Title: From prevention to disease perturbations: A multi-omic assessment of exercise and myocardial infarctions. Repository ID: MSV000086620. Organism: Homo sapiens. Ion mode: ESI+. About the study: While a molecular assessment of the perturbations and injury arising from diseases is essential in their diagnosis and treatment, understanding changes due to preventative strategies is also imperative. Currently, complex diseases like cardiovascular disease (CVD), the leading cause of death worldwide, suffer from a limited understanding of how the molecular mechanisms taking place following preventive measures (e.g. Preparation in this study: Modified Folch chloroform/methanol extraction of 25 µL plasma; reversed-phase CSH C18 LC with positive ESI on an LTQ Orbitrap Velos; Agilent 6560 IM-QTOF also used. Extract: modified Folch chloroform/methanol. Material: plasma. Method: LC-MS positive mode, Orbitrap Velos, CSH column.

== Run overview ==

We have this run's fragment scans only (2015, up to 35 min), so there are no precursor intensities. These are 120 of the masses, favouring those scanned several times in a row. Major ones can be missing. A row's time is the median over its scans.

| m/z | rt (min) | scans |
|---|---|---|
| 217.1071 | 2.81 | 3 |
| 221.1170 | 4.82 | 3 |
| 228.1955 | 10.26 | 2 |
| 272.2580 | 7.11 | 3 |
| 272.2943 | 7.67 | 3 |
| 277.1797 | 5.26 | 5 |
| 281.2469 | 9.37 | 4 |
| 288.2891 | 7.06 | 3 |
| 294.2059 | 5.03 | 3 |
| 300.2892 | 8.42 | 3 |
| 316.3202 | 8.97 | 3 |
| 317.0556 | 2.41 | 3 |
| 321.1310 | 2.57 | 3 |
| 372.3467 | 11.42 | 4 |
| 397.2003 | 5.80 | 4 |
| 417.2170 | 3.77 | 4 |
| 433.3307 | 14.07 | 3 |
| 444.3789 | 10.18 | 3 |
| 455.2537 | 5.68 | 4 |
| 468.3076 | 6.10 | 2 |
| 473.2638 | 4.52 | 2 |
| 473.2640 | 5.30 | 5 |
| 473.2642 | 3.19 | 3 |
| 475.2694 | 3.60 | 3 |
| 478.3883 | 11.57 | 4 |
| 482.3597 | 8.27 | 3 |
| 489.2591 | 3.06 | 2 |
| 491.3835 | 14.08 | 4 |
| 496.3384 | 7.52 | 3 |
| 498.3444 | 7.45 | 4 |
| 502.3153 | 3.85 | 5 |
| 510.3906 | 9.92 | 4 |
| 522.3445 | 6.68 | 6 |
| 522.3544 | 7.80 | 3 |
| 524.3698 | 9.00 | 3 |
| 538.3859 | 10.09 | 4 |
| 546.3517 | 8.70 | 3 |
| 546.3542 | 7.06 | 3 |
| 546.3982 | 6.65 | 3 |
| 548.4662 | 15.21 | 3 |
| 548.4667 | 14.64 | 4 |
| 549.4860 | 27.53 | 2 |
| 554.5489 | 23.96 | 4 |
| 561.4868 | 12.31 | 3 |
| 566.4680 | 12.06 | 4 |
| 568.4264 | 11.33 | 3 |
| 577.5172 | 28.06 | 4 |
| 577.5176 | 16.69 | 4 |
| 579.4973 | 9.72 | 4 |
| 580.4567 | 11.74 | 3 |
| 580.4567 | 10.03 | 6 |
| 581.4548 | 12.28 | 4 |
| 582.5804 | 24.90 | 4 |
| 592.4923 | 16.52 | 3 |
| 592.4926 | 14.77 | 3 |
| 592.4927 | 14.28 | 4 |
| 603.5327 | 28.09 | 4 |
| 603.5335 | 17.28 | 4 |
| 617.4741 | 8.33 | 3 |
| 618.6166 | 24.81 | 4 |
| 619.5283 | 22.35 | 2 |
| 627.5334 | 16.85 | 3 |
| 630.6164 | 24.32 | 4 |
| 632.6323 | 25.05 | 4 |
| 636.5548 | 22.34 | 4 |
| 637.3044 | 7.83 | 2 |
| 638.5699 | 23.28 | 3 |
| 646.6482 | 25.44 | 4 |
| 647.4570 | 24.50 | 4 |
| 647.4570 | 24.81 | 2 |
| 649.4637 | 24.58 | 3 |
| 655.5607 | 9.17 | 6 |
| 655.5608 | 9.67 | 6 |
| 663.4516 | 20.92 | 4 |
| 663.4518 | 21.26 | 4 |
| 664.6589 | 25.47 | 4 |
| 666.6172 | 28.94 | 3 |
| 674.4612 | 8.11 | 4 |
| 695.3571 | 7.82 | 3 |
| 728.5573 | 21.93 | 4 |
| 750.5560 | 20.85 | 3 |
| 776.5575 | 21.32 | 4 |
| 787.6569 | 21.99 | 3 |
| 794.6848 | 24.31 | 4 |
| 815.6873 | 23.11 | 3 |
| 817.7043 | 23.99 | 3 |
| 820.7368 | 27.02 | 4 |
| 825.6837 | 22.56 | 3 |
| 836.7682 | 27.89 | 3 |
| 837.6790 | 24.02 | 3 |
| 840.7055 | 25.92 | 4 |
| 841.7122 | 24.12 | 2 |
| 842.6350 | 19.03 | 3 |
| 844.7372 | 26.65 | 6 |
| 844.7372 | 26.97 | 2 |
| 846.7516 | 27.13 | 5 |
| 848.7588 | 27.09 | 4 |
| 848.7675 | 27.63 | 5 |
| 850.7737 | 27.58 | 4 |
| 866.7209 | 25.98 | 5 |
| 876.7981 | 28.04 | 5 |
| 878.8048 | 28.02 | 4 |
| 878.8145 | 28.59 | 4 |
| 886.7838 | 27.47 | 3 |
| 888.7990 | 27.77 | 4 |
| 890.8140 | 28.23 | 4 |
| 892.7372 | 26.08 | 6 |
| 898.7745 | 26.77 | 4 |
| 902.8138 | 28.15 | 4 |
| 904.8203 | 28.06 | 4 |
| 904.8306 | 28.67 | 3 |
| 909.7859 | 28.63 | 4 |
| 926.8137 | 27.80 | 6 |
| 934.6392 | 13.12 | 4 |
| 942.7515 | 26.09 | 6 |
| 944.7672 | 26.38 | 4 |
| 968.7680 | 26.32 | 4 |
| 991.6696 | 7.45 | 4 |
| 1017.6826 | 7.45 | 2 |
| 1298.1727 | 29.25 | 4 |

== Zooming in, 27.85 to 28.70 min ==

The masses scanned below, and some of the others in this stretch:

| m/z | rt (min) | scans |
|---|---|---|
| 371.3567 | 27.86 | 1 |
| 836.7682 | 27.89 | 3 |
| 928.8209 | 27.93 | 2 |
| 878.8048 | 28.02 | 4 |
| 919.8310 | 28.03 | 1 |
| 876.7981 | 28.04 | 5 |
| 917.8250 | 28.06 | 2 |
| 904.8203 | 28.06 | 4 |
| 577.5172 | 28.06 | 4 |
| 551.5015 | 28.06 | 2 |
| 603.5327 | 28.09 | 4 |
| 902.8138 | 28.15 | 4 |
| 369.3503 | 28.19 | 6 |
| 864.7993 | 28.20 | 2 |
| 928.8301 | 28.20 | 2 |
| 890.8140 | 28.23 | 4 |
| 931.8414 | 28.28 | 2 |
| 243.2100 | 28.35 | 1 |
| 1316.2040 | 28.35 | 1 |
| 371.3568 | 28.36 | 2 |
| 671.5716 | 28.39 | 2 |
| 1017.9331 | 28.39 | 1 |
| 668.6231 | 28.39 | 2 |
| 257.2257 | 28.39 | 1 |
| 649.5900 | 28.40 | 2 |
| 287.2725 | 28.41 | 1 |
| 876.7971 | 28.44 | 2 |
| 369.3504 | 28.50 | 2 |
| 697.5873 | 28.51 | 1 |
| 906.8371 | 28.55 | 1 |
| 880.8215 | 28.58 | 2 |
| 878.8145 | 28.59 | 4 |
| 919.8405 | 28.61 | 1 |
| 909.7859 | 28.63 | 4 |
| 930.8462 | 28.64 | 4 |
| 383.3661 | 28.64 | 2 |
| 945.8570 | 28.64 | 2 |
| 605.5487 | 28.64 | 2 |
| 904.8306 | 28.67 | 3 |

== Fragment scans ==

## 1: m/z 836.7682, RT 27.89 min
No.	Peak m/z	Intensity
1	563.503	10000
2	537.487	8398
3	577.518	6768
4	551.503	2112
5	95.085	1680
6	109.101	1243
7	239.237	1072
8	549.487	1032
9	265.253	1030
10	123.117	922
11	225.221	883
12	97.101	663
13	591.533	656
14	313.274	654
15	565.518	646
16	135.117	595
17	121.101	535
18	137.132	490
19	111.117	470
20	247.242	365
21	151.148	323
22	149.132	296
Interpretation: Lipid: TG 49:1 (C52H98O6, [M+NH4]+). Sum composition; the individual chains are not resolved.
Peak assignments:
  591.533 C38H71O4+
  577.518 C37H69O4+
  565.518 C36H69O4+
  563.503 C36H67O4+
  551.503 C35H67O4+
  549.487 C35H65O4+
  537.487 C34H65O4+
  313.274 C19H37O3+
  265.253 C18H33O+
  239.237 C16H31O+
  225.221 C15H29O+
  137.132 C10H17+
  135.117 C10H15+
  123.117 C9H15+
  121.101 C9H13+
  111.117 C8H15+
  109.101 C8H13+
  97.101 C7H13+
  95.085 C7H11+

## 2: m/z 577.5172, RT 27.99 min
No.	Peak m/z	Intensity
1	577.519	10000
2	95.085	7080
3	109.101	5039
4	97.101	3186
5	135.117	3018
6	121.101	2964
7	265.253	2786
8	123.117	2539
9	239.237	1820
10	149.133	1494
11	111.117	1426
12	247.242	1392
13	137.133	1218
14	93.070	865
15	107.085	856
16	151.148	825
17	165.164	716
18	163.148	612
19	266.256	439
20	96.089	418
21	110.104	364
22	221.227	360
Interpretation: The ion is C37H69O4+. Confidence 1.00. Class: Glycerolipids.
Peak assignments:
  577.519 C37H69O4+ (precursor)
  265.253 C18H33O+
  247.242 C18H31+
  239.237 C16H31O+
  221.227 C16H29+
  165.164 C12H21+
  163.148 C12H19+
  151.148 C11H19+
  149.133 C11H17+
  137.133 C10H17+
  135.117 C10H15+
  123.117 C9H15+
  121.101 C9H13+
  111.117 C8H15+
  109.101 C8H13+
  107.085 C8H11+
  97.101 C7H13+
  95.085 C7H11+
  93.070 C7H9+

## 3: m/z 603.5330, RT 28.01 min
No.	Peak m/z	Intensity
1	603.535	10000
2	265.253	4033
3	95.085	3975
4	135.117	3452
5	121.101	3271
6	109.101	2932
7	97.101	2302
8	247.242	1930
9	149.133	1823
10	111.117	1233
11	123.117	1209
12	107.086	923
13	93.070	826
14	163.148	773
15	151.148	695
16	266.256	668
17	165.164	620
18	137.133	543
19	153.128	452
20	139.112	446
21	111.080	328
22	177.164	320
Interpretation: The ion is C39H71O4+. Confidence 1.00. Class: Glycerolipids.
Peak assignments:
  603.535 C39H71O4+ (precursor)
  265.253 C18H33O+
  247.242 C18H31+
  177.164 C13H21+
  165.164 C12H21+
  163.148 C12H19+
  153.128 C10H17O+
  151.148 C11H19+
  149.133 C11H17+
  139.112 C9H15O+
  137.133 C10H17+
  135.117 C10H15+
  123.117 C9H15+
  121.101 C9H13+
  111.117 C8H15+
  111.080 C7H11O+
  109.101 C8H13+
  107.086 C8H11+
  97.101 C7H13+
  95.085 C7H11+
  93.070 C7H9+

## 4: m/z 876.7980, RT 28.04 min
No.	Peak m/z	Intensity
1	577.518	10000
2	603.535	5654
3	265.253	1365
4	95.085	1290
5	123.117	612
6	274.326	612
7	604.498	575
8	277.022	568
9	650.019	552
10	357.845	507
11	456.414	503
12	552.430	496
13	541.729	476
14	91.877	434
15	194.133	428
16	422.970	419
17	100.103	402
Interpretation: Level 3: TG 52:2 | C55H102O6 | [M+NH4]+. Sum composition; the individual chains are not resolved.
Peak assignments:
  603.535 C39H71O4+
  577.518 C37H69O4+
  265.253 C18H33O+
  123.117 C9H15+
  95.085 C7H11+

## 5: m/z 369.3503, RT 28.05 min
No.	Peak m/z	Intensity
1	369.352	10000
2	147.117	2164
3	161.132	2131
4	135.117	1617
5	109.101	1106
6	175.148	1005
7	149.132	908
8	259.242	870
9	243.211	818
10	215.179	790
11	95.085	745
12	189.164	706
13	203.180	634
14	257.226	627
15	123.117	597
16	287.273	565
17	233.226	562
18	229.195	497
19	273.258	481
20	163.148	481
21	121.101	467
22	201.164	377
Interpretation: The ion is C27H45+. Confidence 1.00. Class: Steroids and steroid derivatives.
Peak assignments:
  369.352 C27H45+ (precursor)
  287.273 C21H35+ (loss of C6H10)
  273.258 C20H33+ (loss of C7H12)
  259.242 C19H31+
  257.226 C19H29+
  243.211 C18H27+
  233.226 C17H29+
  229.195 C17H25+
  215.179 C16H23+
  203.180 C15H23+
  201.164 C15H21+
  189.164 C14H21+
  175.148 C13H19+
  163.148 C12H19+
  161.132 C12H17+
  149.132 C11H17+
  147.117 C11H15+
  135.117 C10H15+
  123.117 C9H15+
  121.101 C9H13+
  109.101 C8H13+
  95.085 C7H11+

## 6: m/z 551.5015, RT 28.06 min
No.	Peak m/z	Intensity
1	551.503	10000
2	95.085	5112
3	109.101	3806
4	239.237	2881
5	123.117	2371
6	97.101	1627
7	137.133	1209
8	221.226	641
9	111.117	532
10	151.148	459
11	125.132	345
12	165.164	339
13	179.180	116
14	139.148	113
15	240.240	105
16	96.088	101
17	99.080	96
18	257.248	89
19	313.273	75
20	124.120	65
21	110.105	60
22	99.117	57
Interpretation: The ion is C35H67O4+. Confidence 1.00. Class: Glycerolipids.
Peak assignments:
  551.503 C35H67O4+ (precursor)
  239.237 C16H31O+
  221.226 C16H29+
  165.164 C12H21+
  151.148 C11H19+
  137.133 C10H17+
  125.132 C9H17+
  123.117 C9H15+
  111.117 C8H15+
  109.101 C8H13+
  97.101 C7H13+
  95.085 C7H11+

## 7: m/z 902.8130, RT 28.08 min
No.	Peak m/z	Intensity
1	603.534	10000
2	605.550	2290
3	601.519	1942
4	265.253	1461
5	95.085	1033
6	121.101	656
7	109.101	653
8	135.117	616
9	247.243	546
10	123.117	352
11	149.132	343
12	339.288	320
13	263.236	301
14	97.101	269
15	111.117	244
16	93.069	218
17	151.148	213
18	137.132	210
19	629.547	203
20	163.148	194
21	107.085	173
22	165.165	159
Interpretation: Lipid: TG 54:3 (C57H104O6, [M+NH4]+). Sum composition; the individual chains are not resolved.
Peak assignments:
  605.550 C39H73O4+
  603.534 C39H71O4+
  601.519 C39H69O4+
  265.253 C18H33O+
  247.243 C18H31+
  135.117 C10H15+
  121.101 C9H13+
  109.101 C8H13+
  95.085 C7H11+

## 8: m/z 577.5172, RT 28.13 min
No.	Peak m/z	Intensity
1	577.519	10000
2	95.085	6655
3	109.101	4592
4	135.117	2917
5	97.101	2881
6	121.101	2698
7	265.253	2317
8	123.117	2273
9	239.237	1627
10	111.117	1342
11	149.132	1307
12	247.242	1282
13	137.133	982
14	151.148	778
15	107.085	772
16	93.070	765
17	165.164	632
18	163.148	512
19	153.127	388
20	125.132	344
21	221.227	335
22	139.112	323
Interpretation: The ion is C37H69O4+. Confidence 1.00. Class: Glycerolipids.
Peak assignments:
  577.519 C37H69O4+ (precursor)
  265.253 C18H33O+
  247.242 C18H31+
  239.237 C16H31O+
  221.227 C16H29+
  165.164 C12H21+
  163.148 C12H19+
  153.127 C10H17O+
  151.148 C11H19+
  149.132 C11H17+
  139.112 C9H15O+
  137.133 C10H17+
  135.117 C10H15+
  125.132 C9H17+
  123.117 C9H15+
  121.101 C9H13+
  111.117 C8H15+
  109.101 C8H13+
  107.085 C8H11+
  97.101 C7H13+
  95.085 C7H11+
  93.070 C7H9+

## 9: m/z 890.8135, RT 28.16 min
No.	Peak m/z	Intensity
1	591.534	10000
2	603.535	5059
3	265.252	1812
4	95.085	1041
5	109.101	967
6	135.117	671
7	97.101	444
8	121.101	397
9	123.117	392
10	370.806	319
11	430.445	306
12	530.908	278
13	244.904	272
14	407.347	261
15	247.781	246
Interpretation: Level 3: TG 53:2 | C56H104O6 | [M+NH4]+.
Peak assignments:
  603.535 C39H71O4+
  591.534 C38H71O4+
  265.252 C18H33O+
  135.117 C10H15+
  109.101 C8H13+
  97.101 C7H13+
  95.085 C7H11+

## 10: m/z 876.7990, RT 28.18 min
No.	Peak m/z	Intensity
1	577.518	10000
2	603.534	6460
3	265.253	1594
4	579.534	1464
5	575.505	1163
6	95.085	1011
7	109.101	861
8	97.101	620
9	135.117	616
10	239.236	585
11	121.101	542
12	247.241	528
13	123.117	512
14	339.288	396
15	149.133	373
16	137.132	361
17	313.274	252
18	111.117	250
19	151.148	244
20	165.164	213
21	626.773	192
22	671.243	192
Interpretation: [M+NH4]+ of TG 52:2, C55H102O6 (rule-based lipid annotation). Sum composition; the individual chains are not resolved.
Peak assignments:
  603.534 C39H71O4+
  579.534 C37H71O4+
  577.518 C37H69O4+
  575.505 C37H67O4+
  265.253 C18H33O+
  247.241 C18H31+
  239.236 C16H31O+
  135.117 C10H15+
  123.117 C9H15+
  121.101 C9H13+
  109.101 C8H13+
  97.101 C7H13+
  95.085 C7H11+

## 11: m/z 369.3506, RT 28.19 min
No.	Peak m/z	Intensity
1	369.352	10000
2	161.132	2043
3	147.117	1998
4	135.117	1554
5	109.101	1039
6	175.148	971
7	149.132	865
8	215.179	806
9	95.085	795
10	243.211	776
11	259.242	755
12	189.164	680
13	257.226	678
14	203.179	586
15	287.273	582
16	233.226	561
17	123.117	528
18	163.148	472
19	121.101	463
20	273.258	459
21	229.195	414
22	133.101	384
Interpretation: The ion is C27H45+. Confidence 1.00. Class: Steroids and steroid derivatives.
Peak assignments:
  369.352 C27H45+ (precursor)
  287.273 C21H35+ (loss of C6H10)
  273.258 C20H33+ (loss of C7H12)
  259.242 C19H31+
  257.226 C19H29+
  243.211 C18H27+
  233.226 C17H29+
  229.195 C17H25+
  215.179 C16H23+
  203.179 C15H23+
  189.164 C14H21+
  175.148 C13H19+
  163.148 C12H19+
  161.132 C12H17+
  149.132 C11H17+
  147.117 C11H15+
  135.117 C10H15+
  133.101 C10H13+
  123.117 C9H15+
  121.101 C9H13+
  109.101 C8H13+
  95.085 C7H11+

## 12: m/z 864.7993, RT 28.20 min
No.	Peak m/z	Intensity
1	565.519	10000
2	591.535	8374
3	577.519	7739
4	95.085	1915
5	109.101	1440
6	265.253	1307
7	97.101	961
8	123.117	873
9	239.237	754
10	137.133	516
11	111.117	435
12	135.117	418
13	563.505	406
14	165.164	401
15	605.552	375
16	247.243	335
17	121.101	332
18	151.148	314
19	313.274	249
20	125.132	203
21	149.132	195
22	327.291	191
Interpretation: Lipid: TG 51:1 (C54H102O6, [M+NH4]+). Sum composition; the individual chains are not resolved.
Peak assignments:
  591.535 C38H71O4+
  577.519 C37H69O4+
  565.519 C36H69O4+
  563.505 C36H67O4+
  265.253 C18H33O+
  239.237 C16H31O+
  165.164 C12H21+
  137.133 C10H17+
  135.117 C10H15+
  123.117 C9H15+
  111.117 C8H15+
  109.101 C8H13+
  97.101 C7H13+
  95.085 C7H11+

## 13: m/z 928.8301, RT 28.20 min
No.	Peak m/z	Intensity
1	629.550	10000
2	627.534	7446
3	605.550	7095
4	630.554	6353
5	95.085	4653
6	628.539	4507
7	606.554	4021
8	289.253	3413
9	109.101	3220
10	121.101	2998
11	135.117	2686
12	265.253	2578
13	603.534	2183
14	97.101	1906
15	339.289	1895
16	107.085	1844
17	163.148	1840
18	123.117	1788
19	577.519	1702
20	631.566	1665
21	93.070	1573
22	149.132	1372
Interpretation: triacylglycerol; TG 56:4; C59H106O6; [M+NH4]+.
Peak assignments:
  631.566 C41H75O4+
  629.550 C41H73O4+
  627.534 C41H71O4+
  605.550 C39H73O4+
  603.534 C39H71O4+
  577.519 C37H69O4+
  339.289 C21H39O3+
  289.253 C20H33O+
  265.253 C18H33O+
  163.148 C12H19+
  149.132 C11H17+
  135.117 C10H15+
  123.117 C9H15+
  121.101 C9H13+
  109.101 C8H13+
  107.085 C8H11+
  97.101 C7H13+
  95.085 C7H11+
  93.070 C7H9+

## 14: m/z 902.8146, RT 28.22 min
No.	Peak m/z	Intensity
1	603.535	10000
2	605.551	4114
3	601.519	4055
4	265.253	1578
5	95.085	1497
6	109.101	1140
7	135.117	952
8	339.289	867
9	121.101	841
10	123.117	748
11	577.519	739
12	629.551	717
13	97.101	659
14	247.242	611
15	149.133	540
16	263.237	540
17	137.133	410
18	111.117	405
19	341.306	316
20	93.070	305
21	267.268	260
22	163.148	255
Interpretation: Level 3: TG 54:3 | C57H104O6 | [M+NH4]+.
Peak assignments:
  629.551 C41H73O4+
  605.551 C39H73O4+
  603.535 C39H71O4+
  601.519 C39H69O4+
  577.519 C37H69O4+
  339.289 C21H39O3+
  265.253 C18H33O+
  263.237 C18H31O+
  247.242 C18H31+
  149.133 C11H17+
  137.133 C10H17+
  135.117 C10H15+
  123.117 C9H15+
  121.101 C9H13+
  111.117 C8H15+
  109.101 C8H13+
  97.101 C7H13+
  95.085 C7H11+

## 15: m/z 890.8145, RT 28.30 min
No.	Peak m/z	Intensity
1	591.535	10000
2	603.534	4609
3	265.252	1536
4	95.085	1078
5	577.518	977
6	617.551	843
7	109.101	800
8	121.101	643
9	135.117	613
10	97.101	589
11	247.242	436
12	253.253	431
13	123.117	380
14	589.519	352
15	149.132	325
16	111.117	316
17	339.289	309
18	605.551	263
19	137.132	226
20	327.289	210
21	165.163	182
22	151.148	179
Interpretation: Lipid: TG 53:2 (C56H104O6, [M+NH4]+).
Peak assignments:
  617.551 C40H73O4+
  603.534 C39H71O4+
  591.535 C38H71O4+
  577.518 C37H69O4+
  265.252 C18H33O+
  253.253 C17H33O+
  247.242 C18H31+
  135.117 C10H15+
  121.101 C9H13+
  109.101 C8H13+
  97.101 C7H13+
  95.085 C7H11+

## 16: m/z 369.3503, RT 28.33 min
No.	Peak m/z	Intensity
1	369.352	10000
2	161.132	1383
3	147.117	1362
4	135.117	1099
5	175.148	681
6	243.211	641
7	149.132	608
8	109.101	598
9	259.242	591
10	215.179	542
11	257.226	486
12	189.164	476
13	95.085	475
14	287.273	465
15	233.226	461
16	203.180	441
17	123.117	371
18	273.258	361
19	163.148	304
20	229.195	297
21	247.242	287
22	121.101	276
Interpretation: The ion is C27H45+. Confidence 1.00. Class: Steroids and steroid derivatives.
Peak assignments:
  369.352 C27H45+ (precursor)
  287.273 C21H35+ (loss of C6H10)
  273.258 C20H33+ (loss of C7H12)
  259.242 C19H31+
  257.226 C19H29+
  247.242 C18H31+
  243.211 C18H27+
  233.226 C17H29+
  229.195 C17H25+
  215.179 C16H23+
  203.180 C15H23+
  189.164 C14H21+
  175.148 C13H19+
  163.148 C12H19+
  161.132 C12H17+
  149.132 C11H17+
  147.117 C11H15+
  135.117 C10H15+
  123.117 C9H15+
  121.101 C9H13+
  109.101 C8H13+
  95.085 C7H11+

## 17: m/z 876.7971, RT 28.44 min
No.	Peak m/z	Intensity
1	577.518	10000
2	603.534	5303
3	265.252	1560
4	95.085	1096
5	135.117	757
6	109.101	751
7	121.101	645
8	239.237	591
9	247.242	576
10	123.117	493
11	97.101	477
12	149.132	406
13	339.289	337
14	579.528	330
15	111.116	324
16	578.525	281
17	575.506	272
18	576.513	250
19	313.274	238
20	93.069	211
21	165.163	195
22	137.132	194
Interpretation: Level 3: TG 52:2 | C55H102O6 | [M+NH4]+. Only the total of carbons and double bonds is known.
Peak assignments:
  603.534 C39H71O4+
  577.518 C37H69O4+
  265.252 C18H33O+
  247.242 C18H31+
  239.237 C16H31O+
  149.132 C11H17+
  135.117 C10H15+
  123.117 C9H15+
  121.101 C9H13+
  109.101 C8H13+
  97.101 C7H13+
  95.085 C7H11+

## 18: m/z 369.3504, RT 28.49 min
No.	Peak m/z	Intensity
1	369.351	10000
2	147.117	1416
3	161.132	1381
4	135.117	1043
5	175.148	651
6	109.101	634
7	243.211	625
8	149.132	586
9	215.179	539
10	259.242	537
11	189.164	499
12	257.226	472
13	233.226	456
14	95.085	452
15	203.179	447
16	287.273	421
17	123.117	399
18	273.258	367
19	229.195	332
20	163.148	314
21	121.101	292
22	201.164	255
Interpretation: The ion is C27H45+. Confidence 1.00. Class: Steroids and steroid derivatives.
Peak assignments:
  369.351 C27H45+ (precursor)
  287.273 C21H35+ (loss of C6H10)
  273.258 C20H33+ (loss of C7H12)
  259.242 C19H31+
  257.226 C19H29+
  243.211 C18H27+
  233.226 C17H29+
  229.195 C17H25+
  215.179 C16H23+
  203.179 C15H23+
  201.164 C15H21+
  189.164 C14H21+
  175.148 C13H19+
  163.148 C12H19+
  161.132 C12H17+
  149.132 C11H17+
  147.117 C11H15+
  135.117 C10H15+
  123.117 C9H15+
  121.101 C9H13+
  109.101 C8H13+
  95.085 C7H11+

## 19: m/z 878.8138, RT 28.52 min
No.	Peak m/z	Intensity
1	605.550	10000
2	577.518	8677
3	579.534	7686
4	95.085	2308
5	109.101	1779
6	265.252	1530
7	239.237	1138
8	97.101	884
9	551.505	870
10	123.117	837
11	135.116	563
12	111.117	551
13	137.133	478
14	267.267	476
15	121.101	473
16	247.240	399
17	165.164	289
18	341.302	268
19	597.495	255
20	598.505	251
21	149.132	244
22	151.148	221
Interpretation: triacylglycerol; TG 52:1; C55H104O6; [M+NH4]+.
Peak assignments:
  605.550 C39H73O4+
  579.534 C37H71O4+
  577.518 C37H69O4+
  551.505 C35H67O4+
  267.267 C18H35O+
  265.252 C18H33O+
  239.237 C16H31O+
  137.133 C10H17+
  135.116 C10H15+
  123.117 C9H15+
  121.101 C9H13+
  111.117 C8H15+
  109.101 C8H13+
  97.101 C7H13+
  95.085 C7H11+

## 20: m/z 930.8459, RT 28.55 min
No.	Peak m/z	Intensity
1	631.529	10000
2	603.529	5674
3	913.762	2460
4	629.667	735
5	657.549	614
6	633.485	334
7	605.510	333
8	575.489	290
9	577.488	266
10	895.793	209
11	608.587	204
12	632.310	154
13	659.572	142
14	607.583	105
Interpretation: Ion C59H112NO6+, likely [M+NH4]+ of C59H108O6; structure open. Confidence 1.00. Class: Glycerolipids.
Peak assignments:
  631.529 C40H71O5+

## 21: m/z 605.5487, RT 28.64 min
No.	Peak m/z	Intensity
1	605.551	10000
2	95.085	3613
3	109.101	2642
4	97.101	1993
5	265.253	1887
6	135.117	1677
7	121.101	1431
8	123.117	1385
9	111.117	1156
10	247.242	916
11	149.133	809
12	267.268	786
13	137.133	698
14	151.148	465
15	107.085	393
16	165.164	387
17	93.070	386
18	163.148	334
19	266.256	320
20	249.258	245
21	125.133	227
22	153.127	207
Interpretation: The ion is C39H73O4+. Confidence 0.96. Class: Glycerolipids.
Peak assignments:
  605.551 C39H73O4+ (precursor)
  267.268 C18H35O+
  265.253 C18H33O+
  249.258 C18H33+
  247.242 C18H31+
  165.164 C12H21+
  163.148 C12H19+
  153.127 C10H17O+
  151.148 C11H19+
  149.133 C11H17+
  137.133 C10H17+
  135.117 C10H15+
  125.133 C9H17+
  123.117 C9H15+
  121.101 C9H13+
  111.117 C8H15+
  109.101 C8H13+
  107.085 C8H11+
  97.101 C7H13+
  95.085 C7H11+
  93.070 C7H9+

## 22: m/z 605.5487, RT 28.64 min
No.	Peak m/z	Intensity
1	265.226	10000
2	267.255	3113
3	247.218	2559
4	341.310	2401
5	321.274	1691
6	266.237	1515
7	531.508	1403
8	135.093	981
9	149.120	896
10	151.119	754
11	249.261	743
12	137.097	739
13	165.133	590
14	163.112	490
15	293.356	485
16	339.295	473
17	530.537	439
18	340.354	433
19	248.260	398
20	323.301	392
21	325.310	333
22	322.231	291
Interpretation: Best ion formula, uncertain: C39H73O4+. Some main peaks are unassigned, so the spectrum may be mixed.

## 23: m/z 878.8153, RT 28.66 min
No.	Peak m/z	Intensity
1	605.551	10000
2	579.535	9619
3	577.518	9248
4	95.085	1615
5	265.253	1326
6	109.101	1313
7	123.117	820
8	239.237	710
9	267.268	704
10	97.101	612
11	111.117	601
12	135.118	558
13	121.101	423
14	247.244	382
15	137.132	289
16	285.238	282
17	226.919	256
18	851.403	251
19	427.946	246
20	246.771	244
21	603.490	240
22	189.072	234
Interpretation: Lipid: TG 52:1 (C55H104O6, [M+NH4]+). Only the total of carbons and double bonds is known.
Peak assignments:
  605.551 C39H73O4+
  579.535 C37H71O4+
  577.518 C37H69O4+
  267.268 C18H35O+
  265.253 C18H33O+
  239.237 C16H31O+
  135.118 C10H15+
  123.117 C9H15+
  121.101 C9H13+
  111.117 C8H15+
  109.101 C8H13+
  97.101 C7H13+
  95.085 C7H11+

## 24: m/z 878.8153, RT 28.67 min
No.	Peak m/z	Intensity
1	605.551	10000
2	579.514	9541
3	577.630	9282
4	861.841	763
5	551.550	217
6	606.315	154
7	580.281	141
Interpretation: Ion C55H108NO6+, likely [M+NH4]+ of C55H104O6; structure open. Confidence 1.00. Class: Glycerolipids.
Peak assignments:
  605.551 C39H73O4+
  577.630 C40H81O+

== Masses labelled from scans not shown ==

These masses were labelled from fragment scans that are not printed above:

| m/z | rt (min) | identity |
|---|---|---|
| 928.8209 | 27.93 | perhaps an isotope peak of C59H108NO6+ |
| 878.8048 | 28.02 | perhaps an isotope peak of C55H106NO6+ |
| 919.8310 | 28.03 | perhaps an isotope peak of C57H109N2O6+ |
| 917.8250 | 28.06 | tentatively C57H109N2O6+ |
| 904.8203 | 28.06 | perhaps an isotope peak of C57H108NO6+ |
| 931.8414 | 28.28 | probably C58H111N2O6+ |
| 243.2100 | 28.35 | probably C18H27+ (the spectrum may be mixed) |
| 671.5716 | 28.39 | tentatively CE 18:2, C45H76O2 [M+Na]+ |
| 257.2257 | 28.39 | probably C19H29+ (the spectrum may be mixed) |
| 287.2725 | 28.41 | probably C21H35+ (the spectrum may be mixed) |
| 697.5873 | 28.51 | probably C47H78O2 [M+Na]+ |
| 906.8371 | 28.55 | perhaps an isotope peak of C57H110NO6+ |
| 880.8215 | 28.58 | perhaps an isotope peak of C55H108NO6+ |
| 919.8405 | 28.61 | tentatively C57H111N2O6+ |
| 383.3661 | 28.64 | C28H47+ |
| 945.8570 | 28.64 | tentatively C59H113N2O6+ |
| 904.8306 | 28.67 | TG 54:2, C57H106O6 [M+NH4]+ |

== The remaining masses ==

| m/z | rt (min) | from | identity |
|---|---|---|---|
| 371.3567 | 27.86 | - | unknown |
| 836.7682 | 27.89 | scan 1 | TG 49:1, C52H98O6 [M+NH4]+ |
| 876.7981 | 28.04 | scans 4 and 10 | TG 52:2, C55H102O6 [M+NH4]+ |
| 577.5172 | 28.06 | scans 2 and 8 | C37H69O4+ |
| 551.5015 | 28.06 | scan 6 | C35H67O4+ |
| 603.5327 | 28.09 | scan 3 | C39H71O4+ |
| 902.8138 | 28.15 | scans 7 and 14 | TG 54:3, C57H104O6 [M+NH4]+ |
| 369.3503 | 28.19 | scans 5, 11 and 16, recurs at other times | C27H45+ (perhaps background, or a peak's tail) |
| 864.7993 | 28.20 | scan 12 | TG 51:1, C54H102O6 [M+NH4]+ |
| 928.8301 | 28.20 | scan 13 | TG 56:4, C59H106O6 [M+NH4]+ |
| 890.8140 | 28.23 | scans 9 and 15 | TG 53:2, C56H104O6 [M+NH4]+ |
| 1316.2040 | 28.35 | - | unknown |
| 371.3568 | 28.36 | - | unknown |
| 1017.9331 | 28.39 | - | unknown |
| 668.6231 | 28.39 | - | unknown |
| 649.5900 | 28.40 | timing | probably [M+H]+ of the molecule that gives 671.5716 (tentatively CE 18:2) |
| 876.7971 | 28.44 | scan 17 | TG 52:2, C55H102O6 [M+NH4]+ |
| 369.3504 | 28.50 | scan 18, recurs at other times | C27H45+ (perhaps background, or a peak's tail) |
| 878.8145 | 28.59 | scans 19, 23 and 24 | TG 52:1, C55H104O6 [M+NH4]+ |
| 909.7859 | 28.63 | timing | probably [M+Na]+ of the molecule that gives 904.8306 (TG 54:2) |
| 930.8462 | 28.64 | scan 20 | probably C59H108O6 [M+NH4]+ |
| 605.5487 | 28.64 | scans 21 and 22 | C39H73O4+ |

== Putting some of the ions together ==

- At 28.39 min, 2 masses probably come from one molecule, tentatively CE 18:2 (C45H76O2): 671.5716 [M+Na]+ and 649.5900 [M+H]+.
- At 28.67 min, 2 masses probably come from one molecule, TG 54:2 (C57H106O6): 904.8306 [M+NH4]+ and 909.7859 [M+Na]+.